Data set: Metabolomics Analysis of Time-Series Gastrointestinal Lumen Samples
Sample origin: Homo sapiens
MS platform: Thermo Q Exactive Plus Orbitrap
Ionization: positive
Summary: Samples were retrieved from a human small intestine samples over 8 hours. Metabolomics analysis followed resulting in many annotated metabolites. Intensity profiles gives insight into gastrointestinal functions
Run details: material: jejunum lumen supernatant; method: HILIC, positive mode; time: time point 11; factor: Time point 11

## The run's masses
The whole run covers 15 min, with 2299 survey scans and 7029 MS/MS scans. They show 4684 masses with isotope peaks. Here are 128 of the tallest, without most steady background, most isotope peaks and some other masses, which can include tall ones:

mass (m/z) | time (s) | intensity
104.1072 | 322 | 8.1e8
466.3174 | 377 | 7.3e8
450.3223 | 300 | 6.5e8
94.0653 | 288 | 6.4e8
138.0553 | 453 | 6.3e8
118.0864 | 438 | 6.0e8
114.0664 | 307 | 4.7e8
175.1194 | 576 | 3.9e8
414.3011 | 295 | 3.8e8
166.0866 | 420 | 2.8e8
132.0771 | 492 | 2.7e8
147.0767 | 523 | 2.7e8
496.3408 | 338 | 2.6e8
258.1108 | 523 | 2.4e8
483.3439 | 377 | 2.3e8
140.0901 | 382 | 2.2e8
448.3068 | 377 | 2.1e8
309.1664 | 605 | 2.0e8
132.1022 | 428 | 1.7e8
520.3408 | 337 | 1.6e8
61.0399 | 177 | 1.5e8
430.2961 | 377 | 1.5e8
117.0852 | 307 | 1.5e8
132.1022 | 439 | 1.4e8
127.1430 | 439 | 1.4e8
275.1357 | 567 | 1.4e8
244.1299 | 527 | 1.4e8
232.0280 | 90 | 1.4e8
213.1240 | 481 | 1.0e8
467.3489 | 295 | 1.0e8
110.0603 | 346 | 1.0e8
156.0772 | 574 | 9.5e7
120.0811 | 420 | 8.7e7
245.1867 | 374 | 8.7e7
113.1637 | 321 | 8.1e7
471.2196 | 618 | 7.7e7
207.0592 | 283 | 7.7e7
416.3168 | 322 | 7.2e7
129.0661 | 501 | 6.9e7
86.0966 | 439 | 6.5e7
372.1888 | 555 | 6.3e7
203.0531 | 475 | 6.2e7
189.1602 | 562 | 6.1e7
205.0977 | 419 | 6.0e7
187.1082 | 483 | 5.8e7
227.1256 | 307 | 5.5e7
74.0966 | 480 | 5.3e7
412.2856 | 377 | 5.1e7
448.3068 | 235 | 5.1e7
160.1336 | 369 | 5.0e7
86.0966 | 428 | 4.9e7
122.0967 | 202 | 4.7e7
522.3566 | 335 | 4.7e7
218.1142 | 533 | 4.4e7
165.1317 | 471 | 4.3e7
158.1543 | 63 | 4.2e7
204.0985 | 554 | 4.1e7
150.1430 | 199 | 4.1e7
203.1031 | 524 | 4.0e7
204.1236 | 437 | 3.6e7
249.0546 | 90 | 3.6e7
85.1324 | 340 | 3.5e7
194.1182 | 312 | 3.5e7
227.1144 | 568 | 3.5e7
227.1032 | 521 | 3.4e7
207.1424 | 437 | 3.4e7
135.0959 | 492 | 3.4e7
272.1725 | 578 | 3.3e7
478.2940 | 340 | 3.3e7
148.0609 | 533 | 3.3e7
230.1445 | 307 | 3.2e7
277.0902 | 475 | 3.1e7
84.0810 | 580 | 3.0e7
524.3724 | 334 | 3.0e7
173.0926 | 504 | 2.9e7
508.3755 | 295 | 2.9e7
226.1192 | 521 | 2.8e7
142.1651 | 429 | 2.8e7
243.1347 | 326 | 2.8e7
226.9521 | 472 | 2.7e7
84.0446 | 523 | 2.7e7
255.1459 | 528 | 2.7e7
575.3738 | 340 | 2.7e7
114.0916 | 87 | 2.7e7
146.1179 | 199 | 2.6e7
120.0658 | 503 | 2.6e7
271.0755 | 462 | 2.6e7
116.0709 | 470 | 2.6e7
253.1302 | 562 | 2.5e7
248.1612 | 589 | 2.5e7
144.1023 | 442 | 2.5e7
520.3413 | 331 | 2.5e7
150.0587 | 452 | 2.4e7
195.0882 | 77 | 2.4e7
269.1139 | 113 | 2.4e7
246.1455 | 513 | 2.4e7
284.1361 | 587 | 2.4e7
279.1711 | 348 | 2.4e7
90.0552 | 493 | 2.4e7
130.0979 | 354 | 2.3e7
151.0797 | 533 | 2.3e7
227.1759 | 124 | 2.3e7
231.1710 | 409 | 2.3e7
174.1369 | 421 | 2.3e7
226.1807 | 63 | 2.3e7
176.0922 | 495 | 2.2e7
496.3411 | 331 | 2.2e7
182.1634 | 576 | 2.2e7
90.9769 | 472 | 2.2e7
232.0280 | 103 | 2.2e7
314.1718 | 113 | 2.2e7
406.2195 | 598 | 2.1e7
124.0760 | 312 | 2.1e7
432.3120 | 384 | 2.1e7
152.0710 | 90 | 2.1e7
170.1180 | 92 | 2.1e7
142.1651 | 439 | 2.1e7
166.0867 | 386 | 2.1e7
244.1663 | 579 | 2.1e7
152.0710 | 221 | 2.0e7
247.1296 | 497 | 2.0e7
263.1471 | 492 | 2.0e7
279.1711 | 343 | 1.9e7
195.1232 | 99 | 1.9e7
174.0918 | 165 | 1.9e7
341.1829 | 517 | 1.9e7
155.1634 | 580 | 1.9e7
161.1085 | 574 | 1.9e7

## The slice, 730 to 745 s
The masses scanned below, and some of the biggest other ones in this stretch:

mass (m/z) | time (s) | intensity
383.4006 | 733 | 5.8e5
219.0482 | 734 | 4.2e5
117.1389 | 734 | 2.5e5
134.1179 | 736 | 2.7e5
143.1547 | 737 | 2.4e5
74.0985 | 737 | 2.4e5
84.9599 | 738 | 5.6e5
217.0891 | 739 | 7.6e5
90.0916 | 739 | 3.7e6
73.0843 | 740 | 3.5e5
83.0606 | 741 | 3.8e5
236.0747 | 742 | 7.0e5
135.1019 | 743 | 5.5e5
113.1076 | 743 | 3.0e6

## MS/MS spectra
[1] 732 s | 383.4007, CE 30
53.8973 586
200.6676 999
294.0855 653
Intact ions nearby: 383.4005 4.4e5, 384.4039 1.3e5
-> Tentative composition C24H51N2O+. This scan alone may not settle the call. Much of the strong signal is not assigned to this ion.

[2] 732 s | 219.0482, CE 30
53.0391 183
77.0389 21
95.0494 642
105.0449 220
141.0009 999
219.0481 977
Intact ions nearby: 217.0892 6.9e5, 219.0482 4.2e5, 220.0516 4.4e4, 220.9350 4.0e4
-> Ion C12H11O2S+, likely [M+H]+ of C12H10O2S; structure open. Class: Benzene and substituted derivatives.
Candidates for C12H10O2S [M+H]+, with the chance of each:
- Diphenylsulfone, O=S(=O)(c1ccccc1)c1ccccc1 (47%)
- not listed (53%)
Peak formulas, by exact mass:
- m/z 53.0391 C4H5+
- m/z 95.0494 C6H7O+
- m/z 141.0009 C6H5O2S+
- m/z 219.0481 C12H11O2S+ precursor

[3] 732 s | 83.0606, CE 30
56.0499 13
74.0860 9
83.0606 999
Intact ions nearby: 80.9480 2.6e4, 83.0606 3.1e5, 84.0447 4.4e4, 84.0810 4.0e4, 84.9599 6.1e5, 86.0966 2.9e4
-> Ion C4H7N2+, likely [M+H]+ of C4H6N2; structure open. This scan alone may not settle the call.
Candidates for C4H6N2 [M+H]+, with the chance of each:
- Fomepizole, Cc1cn[nH]c1 (31%)
- 4-methylimidazole, Cc1cnc[nH]1 (5%)
- N-methylpyrazole, Cn1cccn1 (3%)
- 5-methyl-1H-pyrazole, Cc1ccn[nH]1 (3%)
- 1-Methylimidazole, Cn1ccnc1 (3%)
- not listed (55%)
Peak formulas, by exact mass:
- m/z 56.0499 C3H6N+
- m/z 83.0606 C4H7N2+ precursor

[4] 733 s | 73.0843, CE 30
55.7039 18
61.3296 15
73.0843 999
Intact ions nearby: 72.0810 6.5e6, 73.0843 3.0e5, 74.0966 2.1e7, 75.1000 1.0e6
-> The ion is C4H10N+. What was isolated is the M+1 isotope of that ion.

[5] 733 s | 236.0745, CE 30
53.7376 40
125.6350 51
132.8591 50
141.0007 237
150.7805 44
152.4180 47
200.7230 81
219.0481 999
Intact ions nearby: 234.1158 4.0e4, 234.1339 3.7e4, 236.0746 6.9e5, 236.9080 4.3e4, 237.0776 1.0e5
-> The ion is C12H14NO2S+.
Peak formulas, by exact mass:
- m/z 141.0007 C6H5O2S+
- m/z 219.0481 C12H11O2S+

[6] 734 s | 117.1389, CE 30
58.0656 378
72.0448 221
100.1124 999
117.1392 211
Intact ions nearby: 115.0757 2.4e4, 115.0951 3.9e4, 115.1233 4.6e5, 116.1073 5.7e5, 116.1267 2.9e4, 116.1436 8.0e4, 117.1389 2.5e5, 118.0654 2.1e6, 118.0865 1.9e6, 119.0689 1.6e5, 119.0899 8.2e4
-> Ion C6H17N2+, likely [M+H]+ of C6H16N2; structure open. Class: Organonitrogen compounds.
Peak formulas, by exact mass:
- m/z 58.0656 C3H8N+
- m/z 100.1124 C6H14N+
- m/z 117.1392 C6H17N2+ precursor

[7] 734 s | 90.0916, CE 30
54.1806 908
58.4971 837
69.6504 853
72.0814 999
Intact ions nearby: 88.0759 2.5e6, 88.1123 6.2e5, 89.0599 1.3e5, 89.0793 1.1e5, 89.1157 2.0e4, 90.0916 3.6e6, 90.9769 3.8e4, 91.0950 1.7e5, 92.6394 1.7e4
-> The ion is C4H12NO+. This scan alone may not settle the call. Much of the strong signal is not assigned to this ion.

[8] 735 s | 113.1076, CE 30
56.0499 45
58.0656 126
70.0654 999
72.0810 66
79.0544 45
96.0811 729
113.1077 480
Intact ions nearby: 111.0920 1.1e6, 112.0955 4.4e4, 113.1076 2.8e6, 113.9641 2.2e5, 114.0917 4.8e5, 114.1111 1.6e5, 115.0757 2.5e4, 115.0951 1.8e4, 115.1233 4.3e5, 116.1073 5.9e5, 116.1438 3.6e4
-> The ion is C6H13N2+.
Peak formulas, by exact mass:
- m/z 56.0499 C3H6N+
- m/z 58.0656 C3H8N+
- m/z 70.0654 C4H8N+
- m/z 72.0810 C4H10N+
- m/z 96.0811 C6H10N+
- m/z 113.1077 C6H13N2+ precursor

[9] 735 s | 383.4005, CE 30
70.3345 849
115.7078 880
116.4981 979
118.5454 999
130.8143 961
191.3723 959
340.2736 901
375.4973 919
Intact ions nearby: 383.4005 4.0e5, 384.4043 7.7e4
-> Tentative composition C24H51N2O+. This scan alone may not settle the call. Much of the strong signal is not assigned to this ion.

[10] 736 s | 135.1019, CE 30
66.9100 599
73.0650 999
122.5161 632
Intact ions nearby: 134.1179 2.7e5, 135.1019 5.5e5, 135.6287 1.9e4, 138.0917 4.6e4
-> The ion is C6H15O3+. This scan alone may not settle the call. Much of the strong signal is not assigned to this ion.

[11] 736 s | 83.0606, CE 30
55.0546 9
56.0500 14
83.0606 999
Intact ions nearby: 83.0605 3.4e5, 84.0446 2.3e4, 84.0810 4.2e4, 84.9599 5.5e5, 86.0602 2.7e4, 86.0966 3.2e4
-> Ion C4H7N2+, likely [M+H]+ of C4H6N2; structure open.
Candidates for C4H6N2 [M+H]+, with the chance of each:
- Fomepizole, Cc1cn[nH]c1 (35%)
- 4-methylimidazole, Cc1cnc[nH]1 (5%)
- N-methylpyrazole, Cn1cccn1 (4%)
- 5-methyl-1H-pyrazole, Cc1ccn[nH]1 (3%)
- 1-Methylimidazole, Cn1ccnc1 (3%)
- not listed (50%)
Peak formulas, by exact mass:
- m/z 56.0500 C3H6N+
- m/z 83.0606 C4H7N2+ precursor

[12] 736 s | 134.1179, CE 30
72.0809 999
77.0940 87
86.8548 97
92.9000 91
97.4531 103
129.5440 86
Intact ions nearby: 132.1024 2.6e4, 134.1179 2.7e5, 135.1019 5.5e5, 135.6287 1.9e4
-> Ion C6H16NO2+, likely [M+H]+ of C6H15NO2; structure open.
Candidates for C6H15NO2 [M+H]+, with the chance of each:
- 2-(2-(Dimethylamino)ethoxy)ethanol, CN(C)CCOCCO (12%)
- not listed (88%)
Peak formulas, by exact mass:
- m/z 72.0809 C4H10N+

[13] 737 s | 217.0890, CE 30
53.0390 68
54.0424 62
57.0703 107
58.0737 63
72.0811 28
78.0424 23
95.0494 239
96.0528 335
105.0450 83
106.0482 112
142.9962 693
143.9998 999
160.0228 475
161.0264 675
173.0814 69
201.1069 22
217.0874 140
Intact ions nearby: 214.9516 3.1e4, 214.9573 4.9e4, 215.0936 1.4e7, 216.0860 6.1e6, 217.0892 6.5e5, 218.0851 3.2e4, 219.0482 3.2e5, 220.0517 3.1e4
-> Probably not a sample metabolite as such: magnesium adduct ion, MgC4H16N3O4Na+.

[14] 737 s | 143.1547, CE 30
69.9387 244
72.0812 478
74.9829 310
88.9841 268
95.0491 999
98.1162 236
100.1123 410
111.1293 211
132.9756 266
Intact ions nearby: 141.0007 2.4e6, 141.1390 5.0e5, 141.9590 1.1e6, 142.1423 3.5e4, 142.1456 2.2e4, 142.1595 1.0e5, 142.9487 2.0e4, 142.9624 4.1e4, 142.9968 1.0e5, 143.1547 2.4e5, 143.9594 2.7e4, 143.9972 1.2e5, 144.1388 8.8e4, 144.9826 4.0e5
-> The ion is C8H19N2+. This scan alone may not settle the call. Much of the strong signal is not assigned to this ion.

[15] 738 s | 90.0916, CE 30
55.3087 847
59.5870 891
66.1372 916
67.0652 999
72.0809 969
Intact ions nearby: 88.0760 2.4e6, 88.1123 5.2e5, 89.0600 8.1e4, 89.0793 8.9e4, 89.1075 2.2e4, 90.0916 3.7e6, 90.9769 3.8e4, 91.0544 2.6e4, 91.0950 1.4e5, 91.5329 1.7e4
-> The ion is C4H12NO+. This scan alone may not settle the call. Much of the strong signal is not assigned to this ion.

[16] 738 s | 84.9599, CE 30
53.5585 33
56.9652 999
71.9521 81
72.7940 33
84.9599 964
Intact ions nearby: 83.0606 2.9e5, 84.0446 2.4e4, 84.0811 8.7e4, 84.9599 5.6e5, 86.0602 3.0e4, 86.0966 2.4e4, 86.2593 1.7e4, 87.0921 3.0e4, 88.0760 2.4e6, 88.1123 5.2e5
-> Reads as inorganic or metal-containing ion. This scan alone may not settle the call.

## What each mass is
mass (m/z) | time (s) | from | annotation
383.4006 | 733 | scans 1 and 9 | tentatively C24H51N2O+ (the spectrum may be mixed)
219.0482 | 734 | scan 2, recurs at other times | probably C12H10O2S [M+H]+ (perhaps background, or a peak's tail)
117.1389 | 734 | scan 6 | probably C6H16N2 [M+H]+
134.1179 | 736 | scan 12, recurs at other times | probably C6H15NO2 [M+H]+ (perhaps background, or a peak's tail)
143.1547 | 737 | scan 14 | probably C8H19N2+ (the spectrum may be mixed)
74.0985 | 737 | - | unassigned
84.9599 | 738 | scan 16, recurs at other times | probably an inorganic or metal-containing ion (perhaps background, or a peak's tail)
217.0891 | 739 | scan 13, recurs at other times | probably a magnesium adduct ion (perhaps background, or a peak's tail)
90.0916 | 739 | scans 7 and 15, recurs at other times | probably C4H12NO+ (the spectrum may be mixed) (perhaps background, or a peak's tail)
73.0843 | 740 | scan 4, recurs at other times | perhaps an isotope peak of C4H10N+ (perhaps background, or a peak's tail)
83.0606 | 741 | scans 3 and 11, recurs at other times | probably C4H6N2 [M+H]+ (perhaps background, or a peak's tail)
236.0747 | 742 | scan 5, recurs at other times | C12H14NO2S+ (perhaps background, or a peak's tail)
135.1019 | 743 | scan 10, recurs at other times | probably C6H15O3+ (the spectrum may be mixed) (perhaps background, or a peak's tail)
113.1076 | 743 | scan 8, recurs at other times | C6H13N2+ (perhaps background, or a peak's tail)